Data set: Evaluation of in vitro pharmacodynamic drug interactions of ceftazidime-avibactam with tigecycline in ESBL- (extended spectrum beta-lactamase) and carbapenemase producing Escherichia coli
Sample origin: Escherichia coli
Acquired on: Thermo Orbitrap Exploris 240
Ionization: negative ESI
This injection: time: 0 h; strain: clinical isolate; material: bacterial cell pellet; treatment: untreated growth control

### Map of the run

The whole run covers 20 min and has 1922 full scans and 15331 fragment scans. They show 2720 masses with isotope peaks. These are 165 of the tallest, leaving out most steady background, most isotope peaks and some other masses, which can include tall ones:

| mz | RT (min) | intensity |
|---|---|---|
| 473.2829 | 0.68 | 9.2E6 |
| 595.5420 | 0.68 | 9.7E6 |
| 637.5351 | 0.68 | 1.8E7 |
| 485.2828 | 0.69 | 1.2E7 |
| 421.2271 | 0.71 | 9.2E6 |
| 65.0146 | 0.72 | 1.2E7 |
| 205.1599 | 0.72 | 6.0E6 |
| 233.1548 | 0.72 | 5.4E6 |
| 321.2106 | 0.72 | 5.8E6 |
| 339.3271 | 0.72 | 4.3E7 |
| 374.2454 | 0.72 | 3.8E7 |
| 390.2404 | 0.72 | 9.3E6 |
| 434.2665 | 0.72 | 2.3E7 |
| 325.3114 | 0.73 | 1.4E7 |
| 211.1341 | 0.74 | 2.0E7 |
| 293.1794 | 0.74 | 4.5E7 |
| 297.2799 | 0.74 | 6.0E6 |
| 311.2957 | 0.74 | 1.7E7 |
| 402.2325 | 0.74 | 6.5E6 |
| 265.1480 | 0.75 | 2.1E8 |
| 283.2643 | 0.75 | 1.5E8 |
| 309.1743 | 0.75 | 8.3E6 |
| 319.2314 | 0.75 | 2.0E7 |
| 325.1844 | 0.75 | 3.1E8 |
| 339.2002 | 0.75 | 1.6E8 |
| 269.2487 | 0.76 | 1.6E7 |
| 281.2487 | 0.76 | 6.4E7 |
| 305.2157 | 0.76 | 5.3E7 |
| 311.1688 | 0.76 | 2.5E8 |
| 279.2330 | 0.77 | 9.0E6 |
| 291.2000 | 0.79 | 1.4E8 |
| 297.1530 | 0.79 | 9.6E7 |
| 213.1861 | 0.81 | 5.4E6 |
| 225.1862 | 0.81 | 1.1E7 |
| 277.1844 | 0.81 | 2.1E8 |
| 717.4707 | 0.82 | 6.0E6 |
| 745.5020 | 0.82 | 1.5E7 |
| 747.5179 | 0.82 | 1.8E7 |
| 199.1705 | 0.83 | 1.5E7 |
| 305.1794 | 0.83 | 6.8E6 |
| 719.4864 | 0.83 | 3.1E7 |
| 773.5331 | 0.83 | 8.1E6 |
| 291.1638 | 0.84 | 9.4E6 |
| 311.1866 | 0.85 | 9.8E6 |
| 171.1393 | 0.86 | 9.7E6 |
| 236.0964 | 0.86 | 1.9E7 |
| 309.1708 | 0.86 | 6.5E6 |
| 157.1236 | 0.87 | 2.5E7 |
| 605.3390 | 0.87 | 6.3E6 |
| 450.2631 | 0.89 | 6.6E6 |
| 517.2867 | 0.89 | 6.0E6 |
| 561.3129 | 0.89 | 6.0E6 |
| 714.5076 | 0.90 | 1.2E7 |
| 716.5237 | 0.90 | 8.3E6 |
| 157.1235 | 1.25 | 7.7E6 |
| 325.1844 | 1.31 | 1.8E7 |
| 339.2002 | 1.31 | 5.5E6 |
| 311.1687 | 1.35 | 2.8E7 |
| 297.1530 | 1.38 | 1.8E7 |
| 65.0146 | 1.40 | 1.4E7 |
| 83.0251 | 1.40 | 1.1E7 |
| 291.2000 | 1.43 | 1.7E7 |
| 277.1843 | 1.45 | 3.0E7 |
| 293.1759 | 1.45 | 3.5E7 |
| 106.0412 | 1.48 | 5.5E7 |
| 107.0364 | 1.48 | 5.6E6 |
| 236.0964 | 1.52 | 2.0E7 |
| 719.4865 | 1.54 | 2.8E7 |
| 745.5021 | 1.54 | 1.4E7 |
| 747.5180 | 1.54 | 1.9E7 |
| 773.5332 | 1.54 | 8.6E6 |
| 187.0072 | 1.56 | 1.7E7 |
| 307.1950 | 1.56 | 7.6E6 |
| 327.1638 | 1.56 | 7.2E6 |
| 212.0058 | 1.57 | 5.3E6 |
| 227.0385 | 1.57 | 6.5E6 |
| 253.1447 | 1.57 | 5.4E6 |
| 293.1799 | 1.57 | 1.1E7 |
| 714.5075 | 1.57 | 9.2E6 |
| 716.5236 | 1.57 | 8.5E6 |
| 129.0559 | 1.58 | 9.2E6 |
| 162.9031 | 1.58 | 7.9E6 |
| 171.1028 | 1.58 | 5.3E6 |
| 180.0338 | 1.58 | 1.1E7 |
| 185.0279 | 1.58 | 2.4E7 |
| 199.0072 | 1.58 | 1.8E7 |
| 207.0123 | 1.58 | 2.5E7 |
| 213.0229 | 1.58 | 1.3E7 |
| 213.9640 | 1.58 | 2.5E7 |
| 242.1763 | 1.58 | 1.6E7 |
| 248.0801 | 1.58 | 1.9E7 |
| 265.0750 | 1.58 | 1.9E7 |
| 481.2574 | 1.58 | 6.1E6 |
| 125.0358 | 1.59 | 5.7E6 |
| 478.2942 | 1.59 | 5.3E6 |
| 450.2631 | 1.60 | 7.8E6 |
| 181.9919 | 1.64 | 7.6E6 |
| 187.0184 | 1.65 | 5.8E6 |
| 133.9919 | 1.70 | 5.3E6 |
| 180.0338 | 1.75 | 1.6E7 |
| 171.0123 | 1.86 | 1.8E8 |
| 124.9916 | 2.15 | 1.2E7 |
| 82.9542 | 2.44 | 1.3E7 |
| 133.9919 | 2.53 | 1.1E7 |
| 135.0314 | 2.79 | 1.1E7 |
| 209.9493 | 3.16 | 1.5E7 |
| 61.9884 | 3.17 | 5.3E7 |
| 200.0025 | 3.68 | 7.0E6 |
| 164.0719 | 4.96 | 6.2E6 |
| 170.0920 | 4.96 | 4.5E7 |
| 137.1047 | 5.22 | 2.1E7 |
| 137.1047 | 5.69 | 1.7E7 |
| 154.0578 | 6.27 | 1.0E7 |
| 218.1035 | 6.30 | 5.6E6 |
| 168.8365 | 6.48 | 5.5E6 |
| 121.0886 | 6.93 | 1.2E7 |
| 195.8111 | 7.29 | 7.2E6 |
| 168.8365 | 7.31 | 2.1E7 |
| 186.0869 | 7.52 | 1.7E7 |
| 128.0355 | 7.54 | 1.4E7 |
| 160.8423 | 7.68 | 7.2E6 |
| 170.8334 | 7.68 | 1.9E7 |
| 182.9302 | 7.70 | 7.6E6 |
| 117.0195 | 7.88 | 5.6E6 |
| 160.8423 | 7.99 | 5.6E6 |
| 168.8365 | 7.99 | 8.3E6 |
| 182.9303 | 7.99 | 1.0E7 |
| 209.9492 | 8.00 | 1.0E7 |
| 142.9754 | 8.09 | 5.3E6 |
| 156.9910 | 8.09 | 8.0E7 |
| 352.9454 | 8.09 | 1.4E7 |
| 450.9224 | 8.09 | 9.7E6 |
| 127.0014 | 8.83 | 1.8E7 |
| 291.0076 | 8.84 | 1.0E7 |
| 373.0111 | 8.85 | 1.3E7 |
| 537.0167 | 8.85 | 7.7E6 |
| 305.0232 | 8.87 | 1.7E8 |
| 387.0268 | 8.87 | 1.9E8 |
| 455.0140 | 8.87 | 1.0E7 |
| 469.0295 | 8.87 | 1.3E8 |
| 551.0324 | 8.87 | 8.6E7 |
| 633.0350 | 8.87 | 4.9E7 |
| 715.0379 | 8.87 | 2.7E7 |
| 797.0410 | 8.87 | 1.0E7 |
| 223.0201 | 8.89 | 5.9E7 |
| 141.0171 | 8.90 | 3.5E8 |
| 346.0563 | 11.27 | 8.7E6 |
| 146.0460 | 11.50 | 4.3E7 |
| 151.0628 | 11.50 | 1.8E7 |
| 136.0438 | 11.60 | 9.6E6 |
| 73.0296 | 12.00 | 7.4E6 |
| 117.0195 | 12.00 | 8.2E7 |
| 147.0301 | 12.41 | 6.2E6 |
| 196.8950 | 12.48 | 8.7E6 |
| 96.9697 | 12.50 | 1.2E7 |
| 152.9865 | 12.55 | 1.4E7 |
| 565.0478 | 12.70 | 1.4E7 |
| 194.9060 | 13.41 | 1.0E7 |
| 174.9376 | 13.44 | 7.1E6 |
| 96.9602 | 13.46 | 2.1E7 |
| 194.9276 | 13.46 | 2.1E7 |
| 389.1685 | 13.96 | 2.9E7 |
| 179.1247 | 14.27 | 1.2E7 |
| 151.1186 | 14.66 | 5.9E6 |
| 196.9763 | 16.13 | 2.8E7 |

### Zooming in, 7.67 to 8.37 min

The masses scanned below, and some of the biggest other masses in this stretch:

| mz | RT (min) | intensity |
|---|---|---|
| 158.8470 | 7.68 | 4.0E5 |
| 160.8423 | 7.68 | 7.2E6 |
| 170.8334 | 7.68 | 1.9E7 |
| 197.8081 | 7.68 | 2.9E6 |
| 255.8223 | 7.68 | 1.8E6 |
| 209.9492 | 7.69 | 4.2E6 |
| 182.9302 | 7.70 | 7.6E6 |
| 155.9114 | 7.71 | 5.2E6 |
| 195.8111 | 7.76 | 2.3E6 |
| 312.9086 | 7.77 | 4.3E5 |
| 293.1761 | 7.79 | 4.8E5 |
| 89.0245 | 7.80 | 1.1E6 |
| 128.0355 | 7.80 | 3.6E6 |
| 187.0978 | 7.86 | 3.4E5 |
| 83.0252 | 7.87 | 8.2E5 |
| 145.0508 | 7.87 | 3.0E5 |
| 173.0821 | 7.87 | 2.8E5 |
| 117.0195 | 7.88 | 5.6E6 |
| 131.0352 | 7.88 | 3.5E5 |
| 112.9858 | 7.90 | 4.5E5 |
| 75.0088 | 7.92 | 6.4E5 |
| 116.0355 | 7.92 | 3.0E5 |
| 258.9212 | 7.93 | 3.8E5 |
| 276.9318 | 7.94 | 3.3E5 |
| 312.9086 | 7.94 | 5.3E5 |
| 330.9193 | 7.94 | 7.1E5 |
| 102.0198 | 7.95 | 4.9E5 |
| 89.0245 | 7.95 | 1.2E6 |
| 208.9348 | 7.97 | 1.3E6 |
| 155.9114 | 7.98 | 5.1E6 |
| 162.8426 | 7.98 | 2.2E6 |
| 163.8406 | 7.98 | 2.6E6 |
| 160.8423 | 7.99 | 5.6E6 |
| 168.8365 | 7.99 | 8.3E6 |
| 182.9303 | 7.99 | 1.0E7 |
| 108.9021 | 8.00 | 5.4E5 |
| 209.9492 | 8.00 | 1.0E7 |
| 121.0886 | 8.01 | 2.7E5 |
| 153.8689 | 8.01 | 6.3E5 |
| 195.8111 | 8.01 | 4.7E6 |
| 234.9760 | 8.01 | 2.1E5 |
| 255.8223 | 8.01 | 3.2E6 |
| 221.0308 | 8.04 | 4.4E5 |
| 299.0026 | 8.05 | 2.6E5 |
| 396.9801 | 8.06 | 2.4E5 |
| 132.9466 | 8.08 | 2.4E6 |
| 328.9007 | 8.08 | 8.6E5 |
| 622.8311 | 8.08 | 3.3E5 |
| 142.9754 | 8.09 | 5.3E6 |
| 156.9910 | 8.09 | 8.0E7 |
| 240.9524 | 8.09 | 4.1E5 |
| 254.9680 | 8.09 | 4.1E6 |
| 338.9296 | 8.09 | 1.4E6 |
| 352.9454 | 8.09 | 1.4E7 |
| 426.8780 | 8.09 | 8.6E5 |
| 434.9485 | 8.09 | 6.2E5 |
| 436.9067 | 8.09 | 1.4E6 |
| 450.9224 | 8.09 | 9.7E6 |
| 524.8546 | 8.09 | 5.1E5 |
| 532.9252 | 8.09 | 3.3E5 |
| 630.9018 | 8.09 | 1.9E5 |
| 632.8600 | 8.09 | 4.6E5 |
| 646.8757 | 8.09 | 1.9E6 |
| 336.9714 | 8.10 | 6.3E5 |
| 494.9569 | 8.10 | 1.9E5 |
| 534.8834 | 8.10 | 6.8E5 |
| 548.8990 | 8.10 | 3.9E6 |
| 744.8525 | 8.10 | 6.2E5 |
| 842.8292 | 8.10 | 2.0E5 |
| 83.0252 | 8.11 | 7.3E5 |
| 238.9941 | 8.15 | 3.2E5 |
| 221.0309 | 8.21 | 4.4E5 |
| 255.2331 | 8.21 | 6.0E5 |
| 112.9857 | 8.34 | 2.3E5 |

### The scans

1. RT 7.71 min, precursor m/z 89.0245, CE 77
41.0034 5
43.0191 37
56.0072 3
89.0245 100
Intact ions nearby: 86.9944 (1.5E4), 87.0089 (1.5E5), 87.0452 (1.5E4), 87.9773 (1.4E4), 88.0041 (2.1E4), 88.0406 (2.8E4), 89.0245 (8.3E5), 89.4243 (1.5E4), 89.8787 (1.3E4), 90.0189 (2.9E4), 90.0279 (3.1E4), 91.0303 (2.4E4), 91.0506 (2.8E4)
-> Ion formula C3H5O3-; adduct and structure open. (p = 1.00).
Peaks:
- 89.0245: C3H5O3- precursor
- 43.0191: C2H3O- (CH2O2 lost)
- 41.0034: C2HO- (CH4O2 lost)

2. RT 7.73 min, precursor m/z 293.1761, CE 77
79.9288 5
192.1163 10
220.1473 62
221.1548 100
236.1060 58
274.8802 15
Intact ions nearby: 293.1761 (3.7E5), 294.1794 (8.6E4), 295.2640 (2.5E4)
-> Formula only (level 4): ion C17H25O4-; adduct uncertain.
Peaks:
- 236.1060: C13H16O4-•
- 221.1548: C14H21O2- (C3H4O2 lost)
- 220.1473: C14H20O2-•

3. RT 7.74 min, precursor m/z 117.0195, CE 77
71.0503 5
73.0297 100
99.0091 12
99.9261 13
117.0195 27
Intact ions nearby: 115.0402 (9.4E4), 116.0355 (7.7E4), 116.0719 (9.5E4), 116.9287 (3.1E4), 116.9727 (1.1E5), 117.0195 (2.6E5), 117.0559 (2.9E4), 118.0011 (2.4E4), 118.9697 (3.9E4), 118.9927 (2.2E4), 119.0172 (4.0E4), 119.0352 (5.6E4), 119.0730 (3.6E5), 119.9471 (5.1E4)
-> Ion formula C4H5O4-; adduct and structure open. (p = 1.00).
Peaks:
- 117.0195: C4H5O4- precursor
- 99.0091: C4H3O3- (H2O lost)
- 73.0297: C3H5O2- (CO2 lost)

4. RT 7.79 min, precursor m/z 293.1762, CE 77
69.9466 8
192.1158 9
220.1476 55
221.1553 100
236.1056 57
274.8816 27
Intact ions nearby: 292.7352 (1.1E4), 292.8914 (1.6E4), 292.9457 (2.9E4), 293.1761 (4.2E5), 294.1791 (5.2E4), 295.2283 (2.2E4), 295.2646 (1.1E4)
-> Precursor ion composition C17H25O4-; no structure assigned.
Peaks:
- 236.1056: C13H16O4-•
- 221.1553: C14H21O2- (C3H4O2 lost)
- 220.1476: C14H20O2-•

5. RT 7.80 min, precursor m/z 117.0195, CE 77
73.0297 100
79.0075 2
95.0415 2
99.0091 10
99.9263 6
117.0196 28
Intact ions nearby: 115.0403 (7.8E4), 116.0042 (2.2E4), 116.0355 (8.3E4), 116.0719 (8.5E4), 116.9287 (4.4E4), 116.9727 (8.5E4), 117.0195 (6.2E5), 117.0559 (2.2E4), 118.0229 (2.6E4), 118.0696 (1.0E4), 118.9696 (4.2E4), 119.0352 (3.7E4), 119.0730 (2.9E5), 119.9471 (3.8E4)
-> Ion C4H5O4-, likely [M-H]- of C4H6O4; structure open. (p = 0.96).
Structure candidates for C4H6O4 [M-H]-, most likely first:
- 0.37 Succinic acid, O=C(O)CCC(=O)O
- 0.63 not listed
Peaks:
- 117.0196: C4H5O4- precursor
- 99.0091: C4H3O3- (H2O lost)
- 73.0297: C3H5O2- (CO2 lost)

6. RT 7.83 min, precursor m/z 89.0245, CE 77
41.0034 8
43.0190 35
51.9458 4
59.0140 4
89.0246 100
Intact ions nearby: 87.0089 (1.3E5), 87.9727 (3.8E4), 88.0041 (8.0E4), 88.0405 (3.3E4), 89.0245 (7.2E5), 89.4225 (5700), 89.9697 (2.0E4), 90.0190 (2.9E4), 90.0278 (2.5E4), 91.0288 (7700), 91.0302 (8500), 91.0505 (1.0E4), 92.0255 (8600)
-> Ion formula C3H5O3-; adduct and structure open. (p = 1.00).
Peaks:
- 89.0246: C3H5O3- precursor
- 59.0140: C2H3O2- (CH2O lost)
- 43.0190: C2H3O- (CH2O2 lost)
- 41.0034: C2HO- (CH4O2 lost)

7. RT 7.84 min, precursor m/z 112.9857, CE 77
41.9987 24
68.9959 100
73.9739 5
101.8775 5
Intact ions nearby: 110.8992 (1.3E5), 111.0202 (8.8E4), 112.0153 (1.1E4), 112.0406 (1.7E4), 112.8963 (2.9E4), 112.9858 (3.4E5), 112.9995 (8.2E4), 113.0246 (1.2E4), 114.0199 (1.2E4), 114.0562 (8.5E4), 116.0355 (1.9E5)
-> Ion C2F3O2-, likely [M-H]- of C2HF3O2; structure open. (p = 0.98).
Structure candidates for C2HF3O2 [M-H]-, most likely first:
- 0.49 Trifluoroacetic acid, O=C(O)C(F)(F)F
- 0.11 2,2-difluoro-2-hydroxyacetyl fluoride, O=C(F)C(O)(F)F
- 0.05 difluoromethyl carbonofluoridate, O=C(F)OC(F)F
- 0.35 not listed
Peaks:
- 68.9959: CF3- (CO2 lost)

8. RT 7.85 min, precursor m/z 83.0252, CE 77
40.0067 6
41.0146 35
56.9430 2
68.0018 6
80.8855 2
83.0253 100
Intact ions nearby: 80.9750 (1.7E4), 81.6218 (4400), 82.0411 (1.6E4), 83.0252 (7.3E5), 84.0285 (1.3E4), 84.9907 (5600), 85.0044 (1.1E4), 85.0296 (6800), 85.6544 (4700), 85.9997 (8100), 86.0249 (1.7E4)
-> Ion C3H3N2O-, likely [M-H]- of C3H4N2O; structure open. (p = 0.99).
Structure candidates for C3H4N2O [M-H]-, most likely first:
- 0.43 N-cyanoacetamide, CC(=O)NC#N
- 0.57 not listed
Peaks:
- 83.0253: C3H3N2O- precursor
- 68.0018: C2N2O-•

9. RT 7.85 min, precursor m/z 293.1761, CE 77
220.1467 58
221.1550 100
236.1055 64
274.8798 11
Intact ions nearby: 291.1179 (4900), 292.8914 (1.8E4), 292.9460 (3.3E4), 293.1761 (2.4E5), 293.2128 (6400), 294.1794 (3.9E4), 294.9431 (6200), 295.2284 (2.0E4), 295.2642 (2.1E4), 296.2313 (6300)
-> Ion C17H25O4-, likely [M-H]- of C17H26O4; structure open. (p = 0.97).
Structure candidates for C17H26O4 [M-H]-, most likely first:
- 0.36 CC(C)(C)C1=CC(O)(CCC(=O)O)C=C(C(C)(C)C)C1=O
- 0.04 CCOC(=O)C1=CC(O)(C(C)(C)C)C(=O)C(C(C)(C)C)=C1
- 0.04 (3,5-ditert-butyl-4-hydroxyphenyl) 3-hydroxypropanoate, CC(C)(C)c1cc(OC(=O)CCO)cc(C(C)(C)C)c1O
- 0.56 not listed
Peaks:
- 236.1055: C13H16O4-•
- 221.1550: C14H21O2- (C3H4O2 lost)
- 220.1467: C14H20O2-•

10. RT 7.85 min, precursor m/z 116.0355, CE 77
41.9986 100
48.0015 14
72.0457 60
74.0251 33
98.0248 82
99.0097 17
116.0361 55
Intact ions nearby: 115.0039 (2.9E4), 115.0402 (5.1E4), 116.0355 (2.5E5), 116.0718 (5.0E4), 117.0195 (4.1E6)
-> Ion formula C4H6NO3-; adduct and structure open. (p = 1.00).
Peaks:
- 116.0361: C4H6NO3- precursor
- 99.0097: C4H3O3- (NH3 lost)
- 98.0248: C4H4NO2- (H2O lost)
- 74.0251: C2H4NO2- (C2H2O lost)
- 72.0457: C3H6NO- (CO2 lost)
- 41.9986: CNO- (C3H6O2 lost)

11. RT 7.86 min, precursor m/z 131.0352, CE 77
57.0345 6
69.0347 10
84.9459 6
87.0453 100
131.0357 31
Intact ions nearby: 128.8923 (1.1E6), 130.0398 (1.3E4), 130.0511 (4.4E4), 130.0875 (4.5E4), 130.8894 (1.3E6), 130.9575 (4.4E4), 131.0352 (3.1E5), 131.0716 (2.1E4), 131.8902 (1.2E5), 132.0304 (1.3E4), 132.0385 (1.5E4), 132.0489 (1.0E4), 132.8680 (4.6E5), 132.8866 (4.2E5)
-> Ion C5H7O4-, likely [M-H]- of C5H8O4; structure open. (p = 0.98).
Peaks:
- 131.0357: C5H7O4- precursor
- 87.0453: C4H7O2- (CO2 lost)
- 69.0347: C4H5O- (CH2O3 lost)
- 57.0345: C3H5O- (C2H2O3 lost)

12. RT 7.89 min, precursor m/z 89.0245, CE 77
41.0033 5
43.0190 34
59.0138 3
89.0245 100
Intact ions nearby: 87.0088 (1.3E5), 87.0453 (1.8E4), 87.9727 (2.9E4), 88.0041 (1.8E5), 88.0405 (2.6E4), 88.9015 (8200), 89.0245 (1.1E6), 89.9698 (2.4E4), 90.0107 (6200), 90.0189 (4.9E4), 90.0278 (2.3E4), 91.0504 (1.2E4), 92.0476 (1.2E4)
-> Ion formula C3H5O3-; adduct and structure open. (p = 1.00).
Peaks:
- 89.0245: C3H5O3- precursor
- 59.0138: C2H3O2- (CH2O lost)
- 43.0190: C2H3O- (CH2O2 lost)
- 41.0033: C2HO- (CH4O2 lost)

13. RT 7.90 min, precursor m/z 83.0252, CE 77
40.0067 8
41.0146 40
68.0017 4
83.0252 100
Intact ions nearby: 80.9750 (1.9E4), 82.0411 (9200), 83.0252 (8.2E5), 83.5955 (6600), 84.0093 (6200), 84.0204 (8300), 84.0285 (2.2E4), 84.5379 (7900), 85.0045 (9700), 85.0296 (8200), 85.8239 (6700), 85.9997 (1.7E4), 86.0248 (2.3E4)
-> Ion C3H3N2O-, likely [M-H]- of C3H4N2O; structure open. (p = 0.99).
Structure candidates for C3H4N2O [M-H]-, most likely first:
- 0.43 N-cyanoacetamide, CC(=O)NC#N
- 0.57 not listed
Peaks:
- 83.0252: C3H3N2O- precursor
- 68.0017: C2N2O-•

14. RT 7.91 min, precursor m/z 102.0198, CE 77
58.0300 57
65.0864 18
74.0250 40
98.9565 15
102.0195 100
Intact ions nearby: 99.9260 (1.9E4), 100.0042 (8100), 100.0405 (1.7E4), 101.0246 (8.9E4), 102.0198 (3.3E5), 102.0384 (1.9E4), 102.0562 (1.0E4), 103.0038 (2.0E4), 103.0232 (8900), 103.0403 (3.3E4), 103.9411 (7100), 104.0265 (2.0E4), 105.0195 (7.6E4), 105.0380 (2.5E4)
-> [M-H]- of C3H5NO3; best candidate, uncertain: N-formylglycine, O=CNCC(=O)O. (p = 0.66).
Structure candidates for C3H5NO3 [M-H]-, most likely first:
- 0.66 N-formylglycine, O=CNCC(=O)O
- 0.04 alpha-formylglycine, NC(C=O)C(=O)O
- 0.30 not listed
Peaks:
- 102.0195: C3H4NO3- precursor
- 74.0250: C2H4NO2- (CO lost)
- 58.0300: C2H4NO- (CO2 lost)

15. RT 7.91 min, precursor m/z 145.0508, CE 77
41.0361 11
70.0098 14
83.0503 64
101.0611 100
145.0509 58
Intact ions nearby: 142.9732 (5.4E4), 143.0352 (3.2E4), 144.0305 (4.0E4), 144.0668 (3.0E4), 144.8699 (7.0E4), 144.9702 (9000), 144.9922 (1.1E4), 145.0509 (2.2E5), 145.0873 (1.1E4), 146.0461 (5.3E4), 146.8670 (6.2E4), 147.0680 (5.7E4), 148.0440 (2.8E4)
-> Ion formula C6H9O4-; adduct and structure open. (p = 1.00).
Peaks:
- 145.0509: C6H9O4- precursor
- 101.0611: C5H9O2- (CO2 lost)
- 83.0503: C5H7O- (CH2O3 lost)

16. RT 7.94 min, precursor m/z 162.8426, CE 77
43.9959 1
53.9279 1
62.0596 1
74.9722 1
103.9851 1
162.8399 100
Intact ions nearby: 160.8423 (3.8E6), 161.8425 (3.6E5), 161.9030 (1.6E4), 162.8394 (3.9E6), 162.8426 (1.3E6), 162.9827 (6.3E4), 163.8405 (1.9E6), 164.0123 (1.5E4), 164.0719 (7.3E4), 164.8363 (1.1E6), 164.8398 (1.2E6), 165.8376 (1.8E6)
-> Likely inorganic or metal-containing ion. (p = 0.65) The spectrum may be mixed.

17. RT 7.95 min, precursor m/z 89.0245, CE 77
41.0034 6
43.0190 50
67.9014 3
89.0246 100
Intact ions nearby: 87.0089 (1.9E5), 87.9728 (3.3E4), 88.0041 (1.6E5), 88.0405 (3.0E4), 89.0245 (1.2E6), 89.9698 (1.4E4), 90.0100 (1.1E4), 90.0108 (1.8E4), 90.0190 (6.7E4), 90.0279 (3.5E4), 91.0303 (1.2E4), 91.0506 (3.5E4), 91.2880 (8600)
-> Ion formula C3H5O3-; adduct and structure open. (p = 1.00).
Peaks:
- 89.0246: C3H5O3- precursor
- 43.0190: C2H3O- (CH2O2 lost)
- 41.0034: C2HO- (CH4O2 lost)

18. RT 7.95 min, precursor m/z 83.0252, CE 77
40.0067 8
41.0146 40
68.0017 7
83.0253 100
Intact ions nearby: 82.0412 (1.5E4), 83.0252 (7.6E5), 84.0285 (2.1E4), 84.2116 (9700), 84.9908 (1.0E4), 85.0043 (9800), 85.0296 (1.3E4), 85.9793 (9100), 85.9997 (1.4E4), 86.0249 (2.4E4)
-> Ion C3H3N2O-, likely [M-H]- of C3H4N2O; structure open. (p = 0.99).
Structure candidates for C3H4N2O [M-H]-, most likely first:
- 0.43 N-cyanoacetamide, CC(=O)NC#N
- 0.57 not listed
Peaks:
- 83.0253: C3H3N2O- precursor
- 68.0017: C2N2O-•

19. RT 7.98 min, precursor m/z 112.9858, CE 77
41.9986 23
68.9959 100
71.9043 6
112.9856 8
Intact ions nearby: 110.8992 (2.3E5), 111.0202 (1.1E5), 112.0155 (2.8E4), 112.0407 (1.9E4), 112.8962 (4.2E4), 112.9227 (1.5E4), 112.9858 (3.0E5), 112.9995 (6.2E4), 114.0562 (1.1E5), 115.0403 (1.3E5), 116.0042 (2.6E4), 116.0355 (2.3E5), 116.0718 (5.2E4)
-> Ion C2F3O2-, likely [M-H]- of C2HF3O2; structure open. (p = 0.99).
Structure candidates for C2HF3O2 [M-H]-, most likely first:
- 0.49 Trifluoroacetic acid, O=C(O)C(F)(F)F
- 0.11 2,2-difluoro-2-hydroxyacetyl fluoride, O=C(F)C(O)(F)F
- 0.05 difluoromethyl carbonofluoridate, O=C(F)OC(F)F
- 0.35 not listed
Peaks:
- 112.9856: C2F3O2- precursor
- 68.9959: CF3- (CO2 lost)

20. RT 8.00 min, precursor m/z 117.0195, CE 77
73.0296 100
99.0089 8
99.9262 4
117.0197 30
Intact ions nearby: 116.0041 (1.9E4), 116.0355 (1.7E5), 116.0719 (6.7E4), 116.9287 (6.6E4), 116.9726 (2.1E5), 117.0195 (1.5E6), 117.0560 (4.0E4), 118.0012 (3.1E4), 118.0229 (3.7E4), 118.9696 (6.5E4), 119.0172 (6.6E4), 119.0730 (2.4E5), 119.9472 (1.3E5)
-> Ion C4H5O4-, likely [M-H]- of C4H6O4; structure open. (p = 0.96).
Structure candidates for C4H6O4 [M-H]-, most likely first:
- 0.37 Succinic acid, O=C(O)CCC(=O)O
- 0.63 not listed
Peaks:
- 117.0197: C4H5O4- precursor
- 99.0089: C4H3O3- (H2O lost)
- 73.0296: C3H5O2- (CO2 lost)

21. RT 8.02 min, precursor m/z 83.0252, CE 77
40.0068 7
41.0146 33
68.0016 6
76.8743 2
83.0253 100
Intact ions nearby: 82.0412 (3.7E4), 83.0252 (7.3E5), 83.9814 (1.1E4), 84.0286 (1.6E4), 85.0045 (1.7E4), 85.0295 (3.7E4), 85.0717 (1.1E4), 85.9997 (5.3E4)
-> Ion C3H3N2O-, likely [M-H]- of C3H4N2O; structure open. (p = 0.99).
Structure candidates for C3H4N2O [M-H]-, most likely first:
- 0.43 N-cyanoacetamide, CC(=O)NC#N
- 0.57 not listed
Peaks:
- 83.0253: C3H3N2O- precursor
- 68.0016: C2N2O-•

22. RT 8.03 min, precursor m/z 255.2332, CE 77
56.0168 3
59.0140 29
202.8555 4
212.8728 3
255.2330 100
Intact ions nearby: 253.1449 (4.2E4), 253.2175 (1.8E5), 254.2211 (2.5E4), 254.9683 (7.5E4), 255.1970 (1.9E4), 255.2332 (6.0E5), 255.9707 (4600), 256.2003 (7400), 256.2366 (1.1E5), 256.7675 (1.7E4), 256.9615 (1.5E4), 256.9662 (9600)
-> Ion formula C16H31O2-; adduct and structure open. (p = 0.98).
Structure candidates for C16H32O2 [M-H]-, most likely first:
- 0.14 tetradecan-2-yl acetate, CCCCCCCCCCCCC(C)OC(C)=O
- 0.07 Tetradecyl acetate, CCCCCCCCCCCCCCOC(C)=O
- 0.06 tetradecan-6-yl acetate, CCCCCCCCC(CCCCC)OC(C)=O
- 0.05 tetradecan-7-yl acetate, CCCCCCCC(CCCCCC)OC(C)=O
- 0.68 not listed
Peaks:
- 255.2330: C16H31O2- precursor
- 59.0140: C2H3O2- (C14H28 lost)

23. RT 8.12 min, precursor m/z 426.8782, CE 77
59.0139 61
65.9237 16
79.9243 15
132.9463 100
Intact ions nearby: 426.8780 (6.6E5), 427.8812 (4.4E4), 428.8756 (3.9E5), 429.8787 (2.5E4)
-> Likely inorganic or metal-containing ion. (p = 0.65)

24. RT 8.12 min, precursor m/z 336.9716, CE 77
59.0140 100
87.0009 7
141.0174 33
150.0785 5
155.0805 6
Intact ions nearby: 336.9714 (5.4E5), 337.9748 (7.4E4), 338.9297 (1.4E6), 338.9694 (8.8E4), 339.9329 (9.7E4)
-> Likely salt cluster ion: C8H12O8NaK2-. This scan alone may not settle the call. (p = 0.77)

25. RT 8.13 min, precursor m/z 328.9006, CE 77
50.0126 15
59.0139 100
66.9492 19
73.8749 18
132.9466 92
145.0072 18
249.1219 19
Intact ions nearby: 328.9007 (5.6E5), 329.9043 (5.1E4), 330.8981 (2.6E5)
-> Likely salt cluster ion: C4H9O8ClPK2-. (p = 0.88)

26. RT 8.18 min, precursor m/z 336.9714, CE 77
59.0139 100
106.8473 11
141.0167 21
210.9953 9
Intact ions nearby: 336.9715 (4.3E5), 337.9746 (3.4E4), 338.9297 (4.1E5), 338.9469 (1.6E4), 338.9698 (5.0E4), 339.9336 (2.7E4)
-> Likely salt cluster ion: C8H12O8NaK2-. This scan alone may not settle the call. (p = 0.77)

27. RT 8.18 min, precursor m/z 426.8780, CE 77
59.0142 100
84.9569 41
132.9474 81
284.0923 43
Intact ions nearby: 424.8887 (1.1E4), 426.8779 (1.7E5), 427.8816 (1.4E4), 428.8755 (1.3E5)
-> Tentative composition C16H6BrCl2O5-. This scan alone may not settle the call.

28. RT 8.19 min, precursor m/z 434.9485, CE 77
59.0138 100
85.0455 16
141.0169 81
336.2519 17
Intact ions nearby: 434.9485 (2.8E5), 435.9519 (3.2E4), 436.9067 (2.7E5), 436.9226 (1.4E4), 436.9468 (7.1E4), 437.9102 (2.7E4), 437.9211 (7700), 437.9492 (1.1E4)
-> Likely salt cluster ion: C8H15O12PNaK2-. This scan alone may not settle the call. (p = 0.86)

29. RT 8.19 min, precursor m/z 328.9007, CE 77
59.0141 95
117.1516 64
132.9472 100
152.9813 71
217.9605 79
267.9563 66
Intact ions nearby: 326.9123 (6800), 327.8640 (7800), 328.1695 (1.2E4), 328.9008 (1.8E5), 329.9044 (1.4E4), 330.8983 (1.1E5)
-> Likely inorganic or metal-containing ion. (p = 0.65)

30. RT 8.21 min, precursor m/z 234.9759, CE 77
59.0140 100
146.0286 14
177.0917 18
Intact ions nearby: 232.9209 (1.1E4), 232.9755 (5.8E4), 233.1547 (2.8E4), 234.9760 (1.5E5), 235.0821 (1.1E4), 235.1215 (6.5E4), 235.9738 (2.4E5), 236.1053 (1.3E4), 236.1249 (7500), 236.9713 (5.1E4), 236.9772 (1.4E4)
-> Likely inorganic or metal-containing ion. This scan alone may not settle the call. (p = 0.78)

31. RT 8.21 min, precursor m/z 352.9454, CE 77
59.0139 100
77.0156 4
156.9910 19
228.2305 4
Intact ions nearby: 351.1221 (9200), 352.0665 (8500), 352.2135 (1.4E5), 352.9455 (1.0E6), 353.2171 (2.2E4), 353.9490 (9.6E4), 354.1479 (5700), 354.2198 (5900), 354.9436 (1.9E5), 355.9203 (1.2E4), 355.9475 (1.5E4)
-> Likely salt cluster ion: C6H12O10PK2-. (p = 0.93)

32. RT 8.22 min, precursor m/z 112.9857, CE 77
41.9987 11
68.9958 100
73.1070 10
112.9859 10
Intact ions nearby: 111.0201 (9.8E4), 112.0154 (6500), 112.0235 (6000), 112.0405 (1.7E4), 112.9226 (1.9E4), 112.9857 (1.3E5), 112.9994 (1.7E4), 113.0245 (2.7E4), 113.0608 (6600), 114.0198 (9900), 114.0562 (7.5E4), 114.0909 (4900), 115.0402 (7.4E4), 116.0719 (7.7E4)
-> [M-H]- of C2HF3O2; best candidate, uncertain: Trifluoroacetic acid, O=C(O)C(F)(F)F. (p = 0.53).
Structure candidates for C2HF3O2 [M-H]-, most likely first:
- 0.53 Trifluoroacetic acid, O=C(O)C(F)(F)F
- 0.10 2,2-difluoro-2-hydroxyacetyl fluoride, O=C(F)C(O)(F)F
- 0.05 3,3,4-trifluorodioxetane, FC1OOC1(F)F
- 0.32 not listed
Peaks:
- 112.9859: C2F3O2- precursor
- 68.9958: CF3- (CO2 lost)

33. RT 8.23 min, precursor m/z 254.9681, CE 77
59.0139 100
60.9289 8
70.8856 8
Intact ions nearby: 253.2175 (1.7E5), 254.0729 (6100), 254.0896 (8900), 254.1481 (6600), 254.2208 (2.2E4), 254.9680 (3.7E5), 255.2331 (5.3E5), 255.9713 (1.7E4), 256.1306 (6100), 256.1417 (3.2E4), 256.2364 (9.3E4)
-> Likely salt cluster ion: C6H9O6K2-. This scan alone may not settle the call. (p = 0.95) The spectrum may be mixed.

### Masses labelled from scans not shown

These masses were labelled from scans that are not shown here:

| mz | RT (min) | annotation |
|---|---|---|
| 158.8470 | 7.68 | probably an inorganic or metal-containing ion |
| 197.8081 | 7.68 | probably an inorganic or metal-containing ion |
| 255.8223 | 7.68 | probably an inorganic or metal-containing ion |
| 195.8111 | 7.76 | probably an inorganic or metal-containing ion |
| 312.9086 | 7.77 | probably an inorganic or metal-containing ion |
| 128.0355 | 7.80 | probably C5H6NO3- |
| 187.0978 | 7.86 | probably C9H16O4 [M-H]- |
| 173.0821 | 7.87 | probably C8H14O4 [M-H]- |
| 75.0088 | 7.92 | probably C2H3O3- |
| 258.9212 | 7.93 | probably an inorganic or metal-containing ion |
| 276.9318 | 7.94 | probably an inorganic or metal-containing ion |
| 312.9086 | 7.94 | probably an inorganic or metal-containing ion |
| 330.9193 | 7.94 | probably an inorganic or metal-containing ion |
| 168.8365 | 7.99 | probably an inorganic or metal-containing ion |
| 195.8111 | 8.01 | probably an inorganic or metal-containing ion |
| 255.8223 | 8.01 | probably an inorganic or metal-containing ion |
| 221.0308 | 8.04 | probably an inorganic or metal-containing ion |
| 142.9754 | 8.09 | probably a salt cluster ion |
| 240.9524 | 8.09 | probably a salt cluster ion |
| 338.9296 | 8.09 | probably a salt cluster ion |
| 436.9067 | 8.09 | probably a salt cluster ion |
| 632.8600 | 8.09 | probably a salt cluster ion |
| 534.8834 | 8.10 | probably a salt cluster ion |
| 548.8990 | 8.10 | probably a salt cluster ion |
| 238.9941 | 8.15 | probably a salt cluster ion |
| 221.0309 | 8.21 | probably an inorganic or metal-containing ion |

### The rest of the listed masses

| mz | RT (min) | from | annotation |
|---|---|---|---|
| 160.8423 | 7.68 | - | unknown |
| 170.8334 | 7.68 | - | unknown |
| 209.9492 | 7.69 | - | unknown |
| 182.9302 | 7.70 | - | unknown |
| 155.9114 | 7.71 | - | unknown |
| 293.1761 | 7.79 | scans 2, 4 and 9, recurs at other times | probably C17H26O4 [M-H]- (perhaps background, or a peak's tail) |
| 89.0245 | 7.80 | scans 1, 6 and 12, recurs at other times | C3H5O3- (perhaps background, or a peak's tail) |
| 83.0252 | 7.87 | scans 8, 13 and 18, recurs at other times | probably C3H4N2O [M-H]- (perhaps background, or a peak's tail) |
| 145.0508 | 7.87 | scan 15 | C6H9O4- |
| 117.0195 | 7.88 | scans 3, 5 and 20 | probably C4H6O4 [M-H]- |
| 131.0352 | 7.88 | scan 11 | probably C5H8O4 [M-H]- |
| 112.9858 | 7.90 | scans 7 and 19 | probably C2HF3O2 [M-H]- |
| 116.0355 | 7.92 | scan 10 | C4H6NO3- |
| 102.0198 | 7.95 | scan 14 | tentatively N-formylglycine, C3H5NO3 [M-H]- |
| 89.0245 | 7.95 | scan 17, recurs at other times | C3H5O3- (perhaps background, or a peak's tail) |
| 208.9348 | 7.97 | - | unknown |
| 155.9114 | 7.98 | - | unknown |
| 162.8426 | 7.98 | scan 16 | probably an inorganic or metal-containing ion |
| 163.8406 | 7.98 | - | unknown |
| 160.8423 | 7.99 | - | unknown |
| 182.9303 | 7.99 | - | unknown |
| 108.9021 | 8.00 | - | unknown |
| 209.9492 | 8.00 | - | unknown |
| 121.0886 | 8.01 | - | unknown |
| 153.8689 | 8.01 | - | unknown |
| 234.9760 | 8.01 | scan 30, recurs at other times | probably an inorganic or metal-containing ion (perhaps background, or a peak's tail) |
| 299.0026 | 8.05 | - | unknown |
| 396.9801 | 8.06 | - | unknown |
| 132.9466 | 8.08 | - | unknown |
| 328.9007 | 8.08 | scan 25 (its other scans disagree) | probably a salt cluster ion |
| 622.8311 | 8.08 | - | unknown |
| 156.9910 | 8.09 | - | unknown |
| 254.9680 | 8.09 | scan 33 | probably a salt cluster ion |
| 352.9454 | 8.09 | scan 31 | probably a salt cluster ion |
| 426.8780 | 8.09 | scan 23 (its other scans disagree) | probably an inorganic or metal-containing ion |
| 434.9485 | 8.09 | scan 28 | probably a salt cluster ion |
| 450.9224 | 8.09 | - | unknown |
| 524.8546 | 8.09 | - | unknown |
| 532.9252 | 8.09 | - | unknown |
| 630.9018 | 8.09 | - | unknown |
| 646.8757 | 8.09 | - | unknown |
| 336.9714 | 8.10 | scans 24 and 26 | probably a salt cluster ion |
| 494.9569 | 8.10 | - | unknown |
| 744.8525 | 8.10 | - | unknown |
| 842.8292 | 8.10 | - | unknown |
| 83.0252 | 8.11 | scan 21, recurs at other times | probably C3H4N2O [M-H]- (perhaps background, or a peak's tail) |
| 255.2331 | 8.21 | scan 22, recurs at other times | C16H31O2- (perhaps background, or a peak's tail) |
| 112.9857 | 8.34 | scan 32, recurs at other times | tentatively Trifluoroacetic acid, C2HF3O2 [M-H]-, usually a lab contaminant (perhaps background, or a peak's tail) |